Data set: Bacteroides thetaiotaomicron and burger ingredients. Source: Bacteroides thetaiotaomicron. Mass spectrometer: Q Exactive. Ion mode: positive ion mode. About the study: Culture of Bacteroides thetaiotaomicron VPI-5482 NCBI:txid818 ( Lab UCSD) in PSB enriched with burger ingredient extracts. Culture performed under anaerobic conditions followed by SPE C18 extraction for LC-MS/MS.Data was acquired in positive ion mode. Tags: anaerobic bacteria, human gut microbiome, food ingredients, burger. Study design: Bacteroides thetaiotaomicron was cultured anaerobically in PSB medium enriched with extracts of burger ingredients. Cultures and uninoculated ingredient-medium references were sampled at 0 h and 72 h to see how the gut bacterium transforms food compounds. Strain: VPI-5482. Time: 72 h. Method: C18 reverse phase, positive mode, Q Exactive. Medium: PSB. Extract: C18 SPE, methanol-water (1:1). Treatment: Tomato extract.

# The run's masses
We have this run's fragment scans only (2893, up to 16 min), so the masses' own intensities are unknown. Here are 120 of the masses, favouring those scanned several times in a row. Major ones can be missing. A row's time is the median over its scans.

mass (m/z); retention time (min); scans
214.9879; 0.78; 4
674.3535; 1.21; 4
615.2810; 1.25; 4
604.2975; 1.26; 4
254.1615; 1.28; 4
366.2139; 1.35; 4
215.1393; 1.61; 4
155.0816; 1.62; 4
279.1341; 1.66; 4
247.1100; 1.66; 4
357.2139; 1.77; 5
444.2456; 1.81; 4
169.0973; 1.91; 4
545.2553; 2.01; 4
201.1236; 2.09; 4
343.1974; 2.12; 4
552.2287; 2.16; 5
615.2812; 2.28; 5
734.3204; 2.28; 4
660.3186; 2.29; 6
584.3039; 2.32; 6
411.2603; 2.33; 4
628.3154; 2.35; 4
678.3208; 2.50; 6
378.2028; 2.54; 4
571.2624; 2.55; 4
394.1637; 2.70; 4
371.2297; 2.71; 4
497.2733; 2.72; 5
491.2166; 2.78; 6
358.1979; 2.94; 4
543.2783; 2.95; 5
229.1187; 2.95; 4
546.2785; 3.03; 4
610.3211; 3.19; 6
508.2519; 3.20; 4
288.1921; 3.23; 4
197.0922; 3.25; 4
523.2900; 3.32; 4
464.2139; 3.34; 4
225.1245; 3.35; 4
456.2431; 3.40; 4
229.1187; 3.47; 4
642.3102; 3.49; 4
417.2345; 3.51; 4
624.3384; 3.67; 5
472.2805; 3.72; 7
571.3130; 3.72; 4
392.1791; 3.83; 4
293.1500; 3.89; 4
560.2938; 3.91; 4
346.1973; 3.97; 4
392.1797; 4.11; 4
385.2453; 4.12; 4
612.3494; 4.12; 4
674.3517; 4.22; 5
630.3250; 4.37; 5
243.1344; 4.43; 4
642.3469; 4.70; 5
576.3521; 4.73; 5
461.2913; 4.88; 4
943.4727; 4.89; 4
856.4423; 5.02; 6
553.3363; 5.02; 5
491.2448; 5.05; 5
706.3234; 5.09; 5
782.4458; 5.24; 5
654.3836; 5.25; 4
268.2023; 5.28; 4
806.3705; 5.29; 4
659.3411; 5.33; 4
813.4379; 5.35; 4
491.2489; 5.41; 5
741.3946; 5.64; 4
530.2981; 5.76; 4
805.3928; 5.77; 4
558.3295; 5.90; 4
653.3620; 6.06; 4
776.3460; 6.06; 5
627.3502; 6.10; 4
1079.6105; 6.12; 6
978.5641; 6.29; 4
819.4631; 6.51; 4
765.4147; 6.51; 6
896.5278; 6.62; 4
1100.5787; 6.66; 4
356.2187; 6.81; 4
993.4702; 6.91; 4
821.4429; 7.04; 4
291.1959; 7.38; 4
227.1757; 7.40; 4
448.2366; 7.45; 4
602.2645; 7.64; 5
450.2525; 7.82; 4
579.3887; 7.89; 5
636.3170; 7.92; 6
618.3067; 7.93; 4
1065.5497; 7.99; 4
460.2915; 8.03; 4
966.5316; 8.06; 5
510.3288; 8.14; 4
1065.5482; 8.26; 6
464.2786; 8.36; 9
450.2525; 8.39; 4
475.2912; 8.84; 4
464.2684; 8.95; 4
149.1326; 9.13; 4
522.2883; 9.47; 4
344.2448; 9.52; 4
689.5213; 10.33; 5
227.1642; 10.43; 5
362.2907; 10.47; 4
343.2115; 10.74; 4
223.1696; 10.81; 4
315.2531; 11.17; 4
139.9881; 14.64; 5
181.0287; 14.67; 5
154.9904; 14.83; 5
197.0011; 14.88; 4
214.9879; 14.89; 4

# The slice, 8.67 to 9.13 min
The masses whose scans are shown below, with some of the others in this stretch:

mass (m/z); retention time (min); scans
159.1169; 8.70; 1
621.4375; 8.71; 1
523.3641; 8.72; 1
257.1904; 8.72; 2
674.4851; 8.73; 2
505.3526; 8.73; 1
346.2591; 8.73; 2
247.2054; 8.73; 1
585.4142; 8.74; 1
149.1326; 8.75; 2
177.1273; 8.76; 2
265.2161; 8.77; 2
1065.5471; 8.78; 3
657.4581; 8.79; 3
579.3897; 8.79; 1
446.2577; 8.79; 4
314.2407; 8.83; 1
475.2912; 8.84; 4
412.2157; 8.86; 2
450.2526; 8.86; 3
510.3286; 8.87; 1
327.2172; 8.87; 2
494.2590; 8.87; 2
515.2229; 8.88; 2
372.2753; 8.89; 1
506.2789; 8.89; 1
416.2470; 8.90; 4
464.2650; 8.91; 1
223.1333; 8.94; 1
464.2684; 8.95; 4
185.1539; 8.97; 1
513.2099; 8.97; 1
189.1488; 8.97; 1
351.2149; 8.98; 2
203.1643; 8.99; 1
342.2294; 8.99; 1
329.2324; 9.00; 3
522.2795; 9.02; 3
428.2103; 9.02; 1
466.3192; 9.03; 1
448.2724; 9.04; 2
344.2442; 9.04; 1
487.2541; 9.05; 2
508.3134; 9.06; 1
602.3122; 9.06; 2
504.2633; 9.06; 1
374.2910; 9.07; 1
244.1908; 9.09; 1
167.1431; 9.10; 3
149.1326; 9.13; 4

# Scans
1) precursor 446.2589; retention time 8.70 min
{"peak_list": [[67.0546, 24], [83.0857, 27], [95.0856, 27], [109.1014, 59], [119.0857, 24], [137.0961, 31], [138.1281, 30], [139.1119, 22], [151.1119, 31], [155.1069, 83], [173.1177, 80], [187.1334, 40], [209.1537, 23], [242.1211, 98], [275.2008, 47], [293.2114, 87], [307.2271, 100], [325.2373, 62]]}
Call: Small ions: 173.1177 C9H17O3+, 155.1069 C9H15O2+, 151.1119 C10H15O+, 139.1119 C9H15O+, 138.1281 C9H16N+, 137.0961 C9H13O+, 119.0857 C9H11+, 109.1014 C8H13+, 95.0856 C7H11+, 83.0857 C6H11+, 67.0546 C5H7+. Tentative formulas, best first: C22H40NO6S+, score 0.18.

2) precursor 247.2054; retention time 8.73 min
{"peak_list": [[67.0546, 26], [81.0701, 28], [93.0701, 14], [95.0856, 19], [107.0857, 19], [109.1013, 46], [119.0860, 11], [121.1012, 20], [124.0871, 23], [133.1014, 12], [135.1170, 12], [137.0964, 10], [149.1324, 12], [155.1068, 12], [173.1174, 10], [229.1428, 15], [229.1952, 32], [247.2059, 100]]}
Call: Composition C17H27O+; not identified further. (p = 1.00).
Assigned peaks:
247.2059 precursor
229.1952 C17H25+
149.1324 C11H17+
137.0964 C9H13O+
135.1170 C10H15+
133.1014 C10H13+
121.1012 C9H13+
119.0860 C9H11+
109.1013 C8H13+
107.0857 C8H11+
95.0856 C7H11+
93.0701 C7H9+
81.0701 C6H9+
67.0546 C5H7+

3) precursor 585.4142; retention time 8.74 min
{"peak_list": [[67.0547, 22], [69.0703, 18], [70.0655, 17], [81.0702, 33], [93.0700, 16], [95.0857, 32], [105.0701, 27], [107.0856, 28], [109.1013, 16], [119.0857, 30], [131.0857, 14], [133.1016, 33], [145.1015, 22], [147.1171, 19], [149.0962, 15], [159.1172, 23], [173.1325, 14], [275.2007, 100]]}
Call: Small ions: 173.1325 C13H17+, 159.1172 C12H15+, 149.0962 C10H13O+, 147.1171 C11H15+, 145.1015 C11H13+, 133.1016 C10H13+, 131.0857 C10H11+, 119.0857 C9H11+, 109.1013 C8H13+, 107.0856 C8H11+, 105.0701 C8H9+, 95.0857 C7H11+, 93.0700 C7H9+, 81.0702 C6H9+, 70.0655 C4H8N+, 69.0703 C5H9+, 67.0547 C5H7+.

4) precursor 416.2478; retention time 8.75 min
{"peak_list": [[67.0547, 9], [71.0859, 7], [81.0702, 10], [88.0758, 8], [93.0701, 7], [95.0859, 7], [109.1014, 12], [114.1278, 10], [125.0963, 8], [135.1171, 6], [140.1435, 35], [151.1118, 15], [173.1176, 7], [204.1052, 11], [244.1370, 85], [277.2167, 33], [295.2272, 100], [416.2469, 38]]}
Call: Ion formula probably C21H38NO5S+. This scan alone may not settle the call. (p = 0.52).
Assigned peaks:
416.2469 precursor
295.2272 C18H31O3+
277.2167 C18H29O2+
244.1370 C12H22NO2S+
204.1052 C9H18NO2S+
173.1176 C9H17O3+
151.1118 C10H15O+
140.1435 C9H18N+
135.1171 C10H15+
125.0963 C8H13O+
114.1278 C7H16N+
109.1014 C8H13+
95.0859 C7H11+
93.0701 C7H9+
88.0758 C4H10NO+
81.0702 C6H9+
71.0859 C5H11+
67.0547 C5H7+

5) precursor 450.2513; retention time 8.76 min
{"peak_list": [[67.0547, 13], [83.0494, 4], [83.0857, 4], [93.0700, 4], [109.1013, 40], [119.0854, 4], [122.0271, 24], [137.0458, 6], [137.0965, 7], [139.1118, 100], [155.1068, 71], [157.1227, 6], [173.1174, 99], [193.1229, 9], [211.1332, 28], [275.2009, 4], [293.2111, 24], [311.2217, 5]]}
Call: C21H40NO7S+; most likely C21H39NO7S as [M+H]+. No structure assigned. (p = 0.88).
Assigned peaks:
311.2217 C18H31O4+
293.2111 C18H29O3+
275.2009 C18H27O2+
211.1332 C12H19O3+
193.1229 C12H17O2+
173.1174 C9H17O3+
157.1227 C9H17O2+
155.1068 C9H15O2+
139.1118 C9H15O+
137.0965 C9H13O+
122.0271 C3H8NO2S+
109.1013 C8H13+
67.0547 C5H7+

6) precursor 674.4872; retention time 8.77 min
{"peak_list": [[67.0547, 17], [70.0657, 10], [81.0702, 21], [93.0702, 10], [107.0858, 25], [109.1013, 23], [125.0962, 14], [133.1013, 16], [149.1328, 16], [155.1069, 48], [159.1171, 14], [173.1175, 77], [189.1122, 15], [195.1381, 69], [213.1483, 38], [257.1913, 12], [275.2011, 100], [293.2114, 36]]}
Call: C36H68NO10+; most likely C36H64O10 as [M+NH4]+. No structure assigned. (p = 0.70).
Assigned peaks:
293.2114 C18H29O3+
275.2011 C18H27O2+
213.1483 C12H21O3+
195.1381 C12H19O2+
189.1122 C9H17O4+
173.1175 C9H17O3+
159.1171 C12H15+
155.1069 C9H15O2+
149.1328 C11H17+
133.1013 C10H13+
125.0962 C8H13O+
109.1013 C8H13+
107.0858 C8H11+
93.0702 C7H9+
81.0702 C6H9+
67.0547 C5H7+

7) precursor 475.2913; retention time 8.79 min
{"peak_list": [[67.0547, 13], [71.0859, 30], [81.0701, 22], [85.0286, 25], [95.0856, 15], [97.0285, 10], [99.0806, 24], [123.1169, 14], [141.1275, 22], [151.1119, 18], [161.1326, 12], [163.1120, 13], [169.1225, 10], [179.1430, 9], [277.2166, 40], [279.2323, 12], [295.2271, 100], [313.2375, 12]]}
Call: Ion formula probably C24H43O9+. (p = 0.76).
Assigned peaks:
313.2375 C18H33O4+
295.2271 C18H31O3+
279.2323 C18H31O2+
277.2166 C18H29O2+
179.1430 C12H19O+
169.1225 C10H17O2+
163.1120 C11H15O+
161.1326 C12H17+
151.1119 C10H15O+
141.1275 C9H17O+
123.1169 C9H15+
99.0806 C6H11O+
97.0285 C5H5O2+
95.0856 C7H11+
85.0286 C4H5O2+
81.0701 C6H9+
71.0859 C5H11+
67.0547 C5H7+

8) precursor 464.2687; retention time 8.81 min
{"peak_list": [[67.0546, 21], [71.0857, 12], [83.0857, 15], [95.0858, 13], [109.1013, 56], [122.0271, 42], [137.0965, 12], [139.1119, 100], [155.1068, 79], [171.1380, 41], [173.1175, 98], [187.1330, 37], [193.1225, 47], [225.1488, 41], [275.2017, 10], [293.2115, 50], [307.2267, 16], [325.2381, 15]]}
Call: Small ions: 173.1175 C9H17O3+, 171.1380 C10H19O2+, 155.1068 C9H15O2+, 139.1119 C9H15O+, 137.0965 C9H13O+, 109.1013 C8H13+, 95.0858 C7H11+, 83.0857 C6H11+, 71.0857 C5H11+, 67.0546 C5H7+. Tentative formulas, best first: C22H42NO7S+, score 0.16.

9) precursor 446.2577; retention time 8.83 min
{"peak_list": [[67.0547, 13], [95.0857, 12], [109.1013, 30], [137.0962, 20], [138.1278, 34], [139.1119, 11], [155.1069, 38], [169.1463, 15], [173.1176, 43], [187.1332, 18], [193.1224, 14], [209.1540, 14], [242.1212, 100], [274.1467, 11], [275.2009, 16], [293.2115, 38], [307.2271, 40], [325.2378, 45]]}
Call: Tentative formulas, best first: C22H40NO6S+, score 0.85. Assuming C22H40NO6S+: peaks explained: 325.2378 C19H33O4+, 307.2271 C19H31O3+, 293.2115 C18H29O3+, 275.2009 C18H27O2+, 274.1467 C13H24NO3S+, 242.1212 C12H20NO2S+, 209.1540 C13H21O2+, 193.1224 C12H17O2+, 187.1332 C10H19O3+, 173.1176 C9H17O3+, 155.1069 C9H15O2+, 139.1119 C9H15O+, 138.1278 C9H16N+, 137.0962 C9H13O+, 109.1013 C8H13+, 95.0857 C7H11+, 67.0547 C5H7+.

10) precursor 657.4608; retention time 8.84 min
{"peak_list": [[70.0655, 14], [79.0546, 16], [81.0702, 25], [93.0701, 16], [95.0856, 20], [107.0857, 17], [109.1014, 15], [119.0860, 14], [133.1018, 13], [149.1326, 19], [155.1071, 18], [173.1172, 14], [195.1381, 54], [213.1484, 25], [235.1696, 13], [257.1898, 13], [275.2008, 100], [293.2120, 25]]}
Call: Appears at about the same time as scan 6, and the two masses fit one molecule, C36H64O10, as [M+NH4]+ there and [M+H]+ here. Going by this scan only: Tentative formulas, best first: C35H66N2O7P+, score 0.68. The first would be C35H65N2O7P as [M+H]+. Assuming C35H66N2O7P+: fragments: 293.2120 C18H29O3+, 275.2008 C18H27O2+, 257.1898 C18H25O+, 235.1696 C15H23O2+, 213.1484 C12H21O3+, 195.1381 C12H19O2+, 173.1172 C9H17O3+, 155.1071 C9H15O2+, 149.1326 C11H17+, 133.1018 C10H13+, 119.0860 C9H11+, 109.1014 C8H13+, 107.0857 C8H11+, 95.0856 C7H11+, 93.0701 C7H9+, 81.0702 C6H9+, 79.0546 C6H7+, 70.0655 C4H8N+.

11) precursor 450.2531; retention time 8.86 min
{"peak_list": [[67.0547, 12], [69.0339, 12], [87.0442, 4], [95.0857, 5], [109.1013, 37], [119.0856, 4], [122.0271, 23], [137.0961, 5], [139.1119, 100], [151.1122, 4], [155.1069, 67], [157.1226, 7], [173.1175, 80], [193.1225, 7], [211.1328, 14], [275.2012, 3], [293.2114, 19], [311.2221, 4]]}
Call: C21H40NO7S+; most likely C21H39NO7S as [M+H]+. No structure assigned. (p = 0.88).
Assigned peaks:
311.2221 C18H31O4+
293.2114 C18H29O3+
211.1328 C12H19O3+
193.1225 C12H17O2+
173.1175 C9H17O3+
157.1226 C9H17O2+
155.1069 C9H15O2+
139.1119 C9H15O+
137.0961 C9H13O+
122.0271 C3H8NO2S+
119.0856 C9H11+
109.1013 C8H13+
95.0857 C7H11+
69.0339 C4H5O+
67.0547 C5H7+

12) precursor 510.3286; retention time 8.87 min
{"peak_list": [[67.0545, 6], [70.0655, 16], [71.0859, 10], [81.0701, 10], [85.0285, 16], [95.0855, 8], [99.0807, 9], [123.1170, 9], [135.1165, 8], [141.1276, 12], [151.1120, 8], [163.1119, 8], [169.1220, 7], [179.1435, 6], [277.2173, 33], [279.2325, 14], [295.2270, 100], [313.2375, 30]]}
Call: C24H48NO10+; most likely C24H44O10 as [M+NH4]+. No structure assigned. (p = 0.77).
Assigned peaks:
313.2375 C18H33O4+
279.2325 C18H31O2+
277.2173 C18H29O2+
179.1435 C12H19O+
169.1220 C10H17O2+
163.1119 C11H15O+
151.1120 C10H15O+
141.1276 C9H17O+
135.1165 C10H15+
123.1170 C9H15+
99.0807 C6H11O+
95.0855 C7H11+
85.0285 C4H5O2+
81.0701 C6H9+
71.0859 C5H11+
67.0545 C5H7+

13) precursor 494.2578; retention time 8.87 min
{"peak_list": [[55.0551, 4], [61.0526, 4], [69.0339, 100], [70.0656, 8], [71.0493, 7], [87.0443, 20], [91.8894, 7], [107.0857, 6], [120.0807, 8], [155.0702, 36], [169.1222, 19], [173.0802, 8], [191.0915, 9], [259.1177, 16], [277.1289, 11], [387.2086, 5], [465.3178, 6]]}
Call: Ion formula probably C22H40NO11+. (p = 0.57).
Candidates for C22H36O11 [M+NH4]+, with the chance of each:
CCOC(=O)CC(C)OC(=O)CC(C)OC(=O)CC(C)OC(=O)CC(C)OC(=O)CC(C)O (in silico), p=13%
something else, p=87%
Assigned peaks:
277.1289 C12H21O7+
259.1177 C12H19O6+
191.0915 C8H15O5+
173.0802 C8H13O4+
169.1222 C10H17O2+
155.0702 C8H11O3+
107.0857 C8H11+
87.0443 C4H7O2+
71.0493 C4H7O+
69.0339 C4H5O+
55.0551 C4H7+

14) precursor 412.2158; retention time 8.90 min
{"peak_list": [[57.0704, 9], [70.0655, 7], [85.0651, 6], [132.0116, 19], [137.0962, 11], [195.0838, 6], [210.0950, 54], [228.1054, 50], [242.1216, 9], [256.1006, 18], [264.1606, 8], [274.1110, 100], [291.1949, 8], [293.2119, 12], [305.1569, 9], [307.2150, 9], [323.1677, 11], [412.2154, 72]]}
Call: C21H34NO5S+; most likely C21H33NO5S as [M+H]+. No structure assigned. (p = 0.87). Likely class: Carboxylic acids and derivatives.
Assigned peaks:
412.2154 precursor
323.1677 C18H27O3S+
305.1569 C18H25O2S+
293.2119 C18H29O3+
291.1949 C18H27O3+
274.1110 C12H20NO4S+
264.1606 C15H22NO3+
256.1006 C12H18NO3S+
242.1216 C12H20NO2S+
228.1054 C11H18NO2S+
210.0950 C11H16NOS+
195.0838 C11H15OS+
137.0962 C9H13O+
132.0116 C4H6NO2S+
85.0651 C5H9O+
70.0655 C4H8N+
57.0704 C4H9+

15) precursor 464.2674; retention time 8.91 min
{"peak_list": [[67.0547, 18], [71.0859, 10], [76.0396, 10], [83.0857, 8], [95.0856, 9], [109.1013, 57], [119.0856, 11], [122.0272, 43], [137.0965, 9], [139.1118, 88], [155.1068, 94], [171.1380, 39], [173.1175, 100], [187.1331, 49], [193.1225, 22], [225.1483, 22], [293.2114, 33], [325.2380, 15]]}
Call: Small ions: 173.1175 C9H17O3+, 171.1380 C10H19O2+, 155.1068 C9H15O2+, 139.1118 C9H15O+, 137.0965 C9H13O+, 119.0856 C9H11+, 109.1013 C8H13+, 95.0856 C7H11+, 83.0857 C6H11+, 76.0396 C2H6NO2+, 71.0859 C5H11+, 67.0547 C5H7+. Tentative formulas, best first: C22H42NO7S+, score 0.20.

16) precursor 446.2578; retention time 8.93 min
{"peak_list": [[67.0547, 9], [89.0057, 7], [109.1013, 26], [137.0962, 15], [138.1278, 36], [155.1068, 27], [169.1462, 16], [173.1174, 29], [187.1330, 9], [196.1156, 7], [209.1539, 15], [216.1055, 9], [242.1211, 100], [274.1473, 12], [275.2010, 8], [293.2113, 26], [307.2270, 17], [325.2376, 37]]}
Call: Tentative formulas, best first: C22H40NO6S+, score 0.84. Assuming C22H40NO6S+: peaks explained: 325.2376 C19H33O4+, 307.2270 C19H31O3+, 293.2113 C18H29O3+, 275.2010 C18H27O2+, 274.1473 C13H24NO3S+, 242.1211 C12H20NO2S+, 216.1055 C10H18NO2S+, 209.1539 C13H21O2+, 196.1156 C11H18NS+, 187.1330 C10H19O3+, 173.1174 C9H17O3+, 155.1068 C9H15O2+, 138.1278 C9H16N+, 137.0962 C9H13O+, 109.1013 C8H13+, 89.0057 C3H5OS+, 67.0547 C5H7+.

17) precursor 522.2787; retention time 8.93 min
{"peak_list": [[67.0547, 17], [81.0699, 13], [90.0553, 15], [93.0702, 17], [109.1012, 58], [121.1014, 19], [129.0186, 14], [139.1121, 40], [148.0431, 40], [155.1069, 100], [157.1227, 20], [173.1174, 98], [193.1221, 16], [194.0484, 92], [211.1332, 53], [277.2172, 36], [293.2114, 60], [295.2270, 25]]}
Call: Small ions: 173.1174 C9H17O3+, 157.1227 C9H17O2+, 155.1069 C9H15O2+, 139.1121 C9H15O+, 129.0186 C5H5O4+, 121.1014 C9H13+, 109.1012 C8H13+, 93.0702 C7H9+, 90.0553 C3H8NO2+, 81.0699 C6H9+, 67.0547 C5H7+.

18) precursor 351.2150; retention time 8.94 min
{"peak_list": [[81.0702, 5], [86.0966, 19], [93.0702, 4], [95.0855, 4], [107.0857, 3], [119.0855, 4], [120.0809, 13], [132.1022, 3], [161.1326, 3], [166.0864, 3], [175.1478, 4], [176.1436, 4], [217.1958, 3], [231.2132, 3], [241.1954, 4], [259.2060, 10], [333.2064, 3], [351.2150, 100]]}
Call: Small ions: 161.1326 C12H17+, 132.1022 C6H14NO2+, 120.0809 C8H10N+, 119.0855 C9H11+, 107.0857 C8H11+, 95.0855 C7H11+, 93.0702 C7H9+, 86.0966 C5H12N+, 81.0702 C6H9+.

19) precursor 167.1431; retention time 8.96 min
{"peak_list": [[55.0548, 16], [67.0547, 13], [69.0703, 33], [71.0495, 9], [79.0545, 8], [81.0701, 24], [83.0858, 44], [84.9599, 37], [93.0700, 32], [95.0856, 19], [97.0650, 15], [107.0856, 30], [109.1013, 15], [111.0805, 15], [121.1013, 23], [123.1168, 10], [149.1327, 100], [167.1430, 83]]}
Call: Composition C11H19O+; not identified further. Possibly formed in the source. (p = 1.00).
Assigned peaks:
167.1430 precursor
149.1327 C11H17+
123.1168 C9H15+
121.1013 C9H13+
111.0805 C7H11O+
109.1013 C8H13+
107.0856 C8H11+
97.0650 C6H9O+
95.0856 C7H11+
93.0700 C7H9+
83.0858 C6H11+
81.0701 C6H9+
79.0545 C6H7+
71.0495 C4H7O+
69.0703 C5H9+
67.0547 C5H7+
55.0548 C4H7+

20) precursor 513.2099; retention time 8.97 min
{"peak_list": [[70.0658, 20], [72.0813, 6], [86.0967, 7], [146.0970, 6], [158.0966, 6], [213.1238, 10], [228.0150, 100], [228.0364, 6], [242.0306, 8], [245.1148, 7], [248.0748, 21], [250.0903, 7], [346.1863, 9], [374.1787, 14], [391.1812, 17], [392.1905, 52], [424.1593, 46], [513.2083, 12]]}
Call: Small ions: 158.0966 C11H12N+, 146.0970 C10H12N+, 86.0967 C5H12N+, 72.0813 C4H10N+.

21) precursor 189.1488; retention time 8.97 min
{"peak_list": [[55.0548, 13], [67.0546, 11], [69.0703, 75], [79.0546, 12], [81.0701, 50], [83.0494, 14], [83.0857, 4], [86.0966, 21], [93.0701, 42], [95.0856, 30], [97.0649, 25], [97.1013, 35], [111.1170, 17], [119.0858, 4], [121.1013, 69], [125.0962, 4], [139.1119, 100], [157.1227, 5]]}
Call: Small ions: 111.1170 C8H15+, 97.1013 C7H13+, 69.0703 C5H9+, 55.0548 C4H7+.

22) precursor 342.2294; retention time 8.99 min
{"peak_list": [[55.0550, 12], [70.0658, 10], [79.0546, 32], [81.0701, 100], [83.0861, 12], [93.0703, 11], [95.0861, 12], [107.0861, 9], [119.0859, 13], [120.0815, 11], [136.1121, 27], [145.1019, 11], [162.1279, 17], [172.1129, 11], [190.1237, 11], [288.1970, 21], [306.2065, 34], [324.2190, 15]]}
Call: Ion formula probably C18H32NO5+. (p = 0.74).
Assigned peaks:
306.2065 C18H28NO3+
288.1970 C18H26NO2+
172.1129 C12H14N+
162.1279 C11H16N+
145.1019 C11H13+
136.1121 C9H14N+
120.0815 C8H10N+
119.0859 C9H11+
107.0861 C8H11+
95.0861 C7H11+
93.0703 C7H9+
83.0861 C6H11+
81.0701 C6H9+
79.0546 C6H7+
70.0658 C4H8N+
55.0550 C4H7+

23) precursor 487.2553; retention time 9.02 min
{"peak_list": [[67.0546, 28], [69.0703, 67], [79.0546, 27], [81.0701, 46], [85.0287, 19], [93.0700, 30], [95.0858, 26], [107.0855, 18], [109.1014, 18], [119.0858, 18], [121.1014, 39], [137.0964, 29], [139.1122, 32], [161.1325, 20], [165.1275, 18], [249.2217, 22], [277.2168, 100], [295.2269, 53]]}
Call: Small ions: 165.1275 C11H17O+, 161.1325 C12H17+, 139.1122 C9H15O+, 137.0964 C9H13O+, 121.1014 C9H13+, 119.0858 C9H11+, 109.1014 C8H13+, 107.0855 C8H11+, 95.0858 C7H11+, 93.0700 C7H9+, 85.0287 C4H5O2+, 81.0701 C6H9+, 79.0546 C6H7+, 69.0703 C5H9+, 67.0546 C5H7+. Tentative formulas, best first: C25H35N4O6+, score 0.36.

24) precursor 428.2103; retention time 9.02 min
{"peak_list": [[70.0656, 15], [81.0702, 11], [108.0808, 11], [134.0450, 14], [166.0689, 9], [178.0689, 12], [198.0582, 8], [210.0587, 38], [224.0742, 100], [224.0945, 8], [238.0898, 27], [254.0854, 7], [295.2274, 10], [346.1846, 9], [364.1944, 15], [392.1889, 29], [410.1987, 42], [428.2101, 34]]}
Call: Level 4: C21H34NO6S+.
Assigned peaks:
428.2101 precursor
410.1987 C21H32NO5S+
392.1889 C21H30NO4S+
364.1944 C20H30NO3S+
346.1846 C20H28NO2S+
295.2274 C18H31O3+
254.0854 C12H16NO3S+
238.0898 C12H16NO2S+
224.0945 C8H18NO4S+
224.0742 C11H14NO2S+
210.0587 C10H12NO2S+
198.0582 C9H12NO2S+
178.0689 C10H12NS+
166.0689 C9H12NS+
134.0450 C4H8NO4+
108.0808 C7H10N+
81.0702 C6H9+
70.0656 C4H8N+

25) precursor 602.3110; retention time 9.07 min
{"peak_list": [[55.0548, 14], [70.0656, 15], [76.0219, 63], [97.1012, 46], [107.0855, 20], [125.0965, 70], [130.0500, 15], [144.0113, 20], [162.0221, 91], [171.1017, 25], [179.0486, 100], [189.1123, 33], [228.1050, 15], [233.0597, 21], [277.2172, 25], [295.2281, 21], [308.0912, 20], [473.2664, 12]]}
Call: C28H48N3O9S+; most likely C28H47N3O9S as [M+H]+. No structure assigned. (p = 0.80). Likely class: Carboxylic acids and derivatives.
Assigned peaks:
473.2664 C26H37N2O6+
295.2281 C18H31O3+
277.2172 C18H29O2+
228.1050 C11H18NO2S+
189.1123 C9H17O4+
171.1017 C9H15O3+
162.0221 C5H8NO3S+
144.0113 C5H6NO2S+
130.0500 C5H8NO3+
125.0965 C8H13O+
107.0855 C8H11+
97.1012 C7H13+
76.0219 C2H6NS+
70.0656 C4H8N+
55.0548 C4H7+

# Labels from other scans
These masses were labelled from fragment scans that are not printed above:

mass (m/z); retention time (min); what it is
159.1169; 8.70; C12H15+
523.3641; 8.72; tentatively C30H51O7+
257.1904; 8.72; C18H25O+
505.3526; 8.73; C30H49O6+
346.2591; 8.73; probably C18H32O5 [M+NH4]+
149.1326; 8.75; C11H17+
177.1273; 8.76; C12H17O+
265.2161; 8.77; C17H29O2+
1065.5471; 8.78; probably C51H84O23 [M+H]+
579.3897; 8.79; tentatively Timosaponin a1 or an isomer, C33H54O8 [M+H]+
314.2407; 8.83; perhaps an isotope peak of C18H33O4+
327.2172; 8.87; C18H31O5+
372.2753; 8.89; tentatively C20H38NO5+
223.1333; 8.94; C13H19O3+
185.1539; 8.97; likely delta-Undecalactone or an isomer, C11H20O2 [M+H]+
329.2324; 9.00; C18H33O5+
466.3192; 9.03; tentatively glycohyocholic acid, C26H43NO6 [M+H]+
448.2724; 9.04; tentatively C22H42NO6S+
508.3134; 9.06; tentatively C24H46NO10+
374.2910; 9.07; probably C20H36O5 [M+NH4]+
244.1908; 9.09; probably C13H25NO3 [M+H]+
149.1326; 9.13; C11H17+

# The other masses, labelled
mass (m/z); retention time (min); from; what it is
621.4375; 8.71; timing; probably [M+H-2H2O]+ of the molecule that gives 674.4851 (C36H64O10)
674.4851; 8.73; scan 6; probably C36H64O10 [M+NH4]+
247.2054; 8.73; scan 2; C17H27O+
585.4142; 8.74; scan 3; no label
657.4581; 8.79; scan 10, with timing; probably [M+H]+ of the molecule that gives 674.4851 (C36H64O10)
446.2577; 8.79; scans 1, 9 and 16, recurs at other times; no label (perhaps background, or a peak's tail)
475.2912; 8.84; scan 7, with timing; probably [M+H-H2O]+ of the molecule that gives 510.3286 (C24H44O10)
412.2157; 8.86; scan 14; probably C21H33NO5S [M+H]+
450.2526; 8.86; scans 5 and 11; probably C21H39NO7S [M+H]+
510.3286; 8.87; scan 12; probably C24H44O10 [M+NH4]+
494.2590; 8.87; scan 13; tentatively C22H40NO11+
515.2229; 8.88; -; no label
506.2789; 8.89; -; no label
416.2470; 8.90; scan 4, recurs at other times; tentatively C21H38NO5S+ (perhaps background, or a peak's tail)
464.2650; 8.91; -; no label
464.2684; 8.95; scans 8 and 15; no label
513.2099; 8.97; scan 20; no label
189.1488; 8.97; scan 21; no label
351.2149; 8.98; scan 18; no label
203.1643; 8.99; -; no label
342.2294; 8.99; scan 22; tentatively C18H32NO5+
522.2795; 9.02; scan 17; no label
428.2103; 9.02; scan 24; C21H34NO6S+
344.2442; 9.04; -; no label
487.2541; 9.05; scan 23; no label
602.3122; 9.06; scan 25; probably C28H47N3O9S [M+H]+
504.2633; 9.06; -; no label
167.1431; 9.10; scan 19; C11H19O+

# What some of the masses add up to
- At 8.73 min, 3 masses probably come from one molecule, C36H64O10: 674.4851 [M+NH4]+, 657.4581 [M+H]+ and 621.4375 [M+H-2H2O]+.
- At 8.87 min, 2 masses probably come from one molecule, C24H44O10: 510.3286 [M+NH4]+ and 475.2912 [M+H-H2O]+.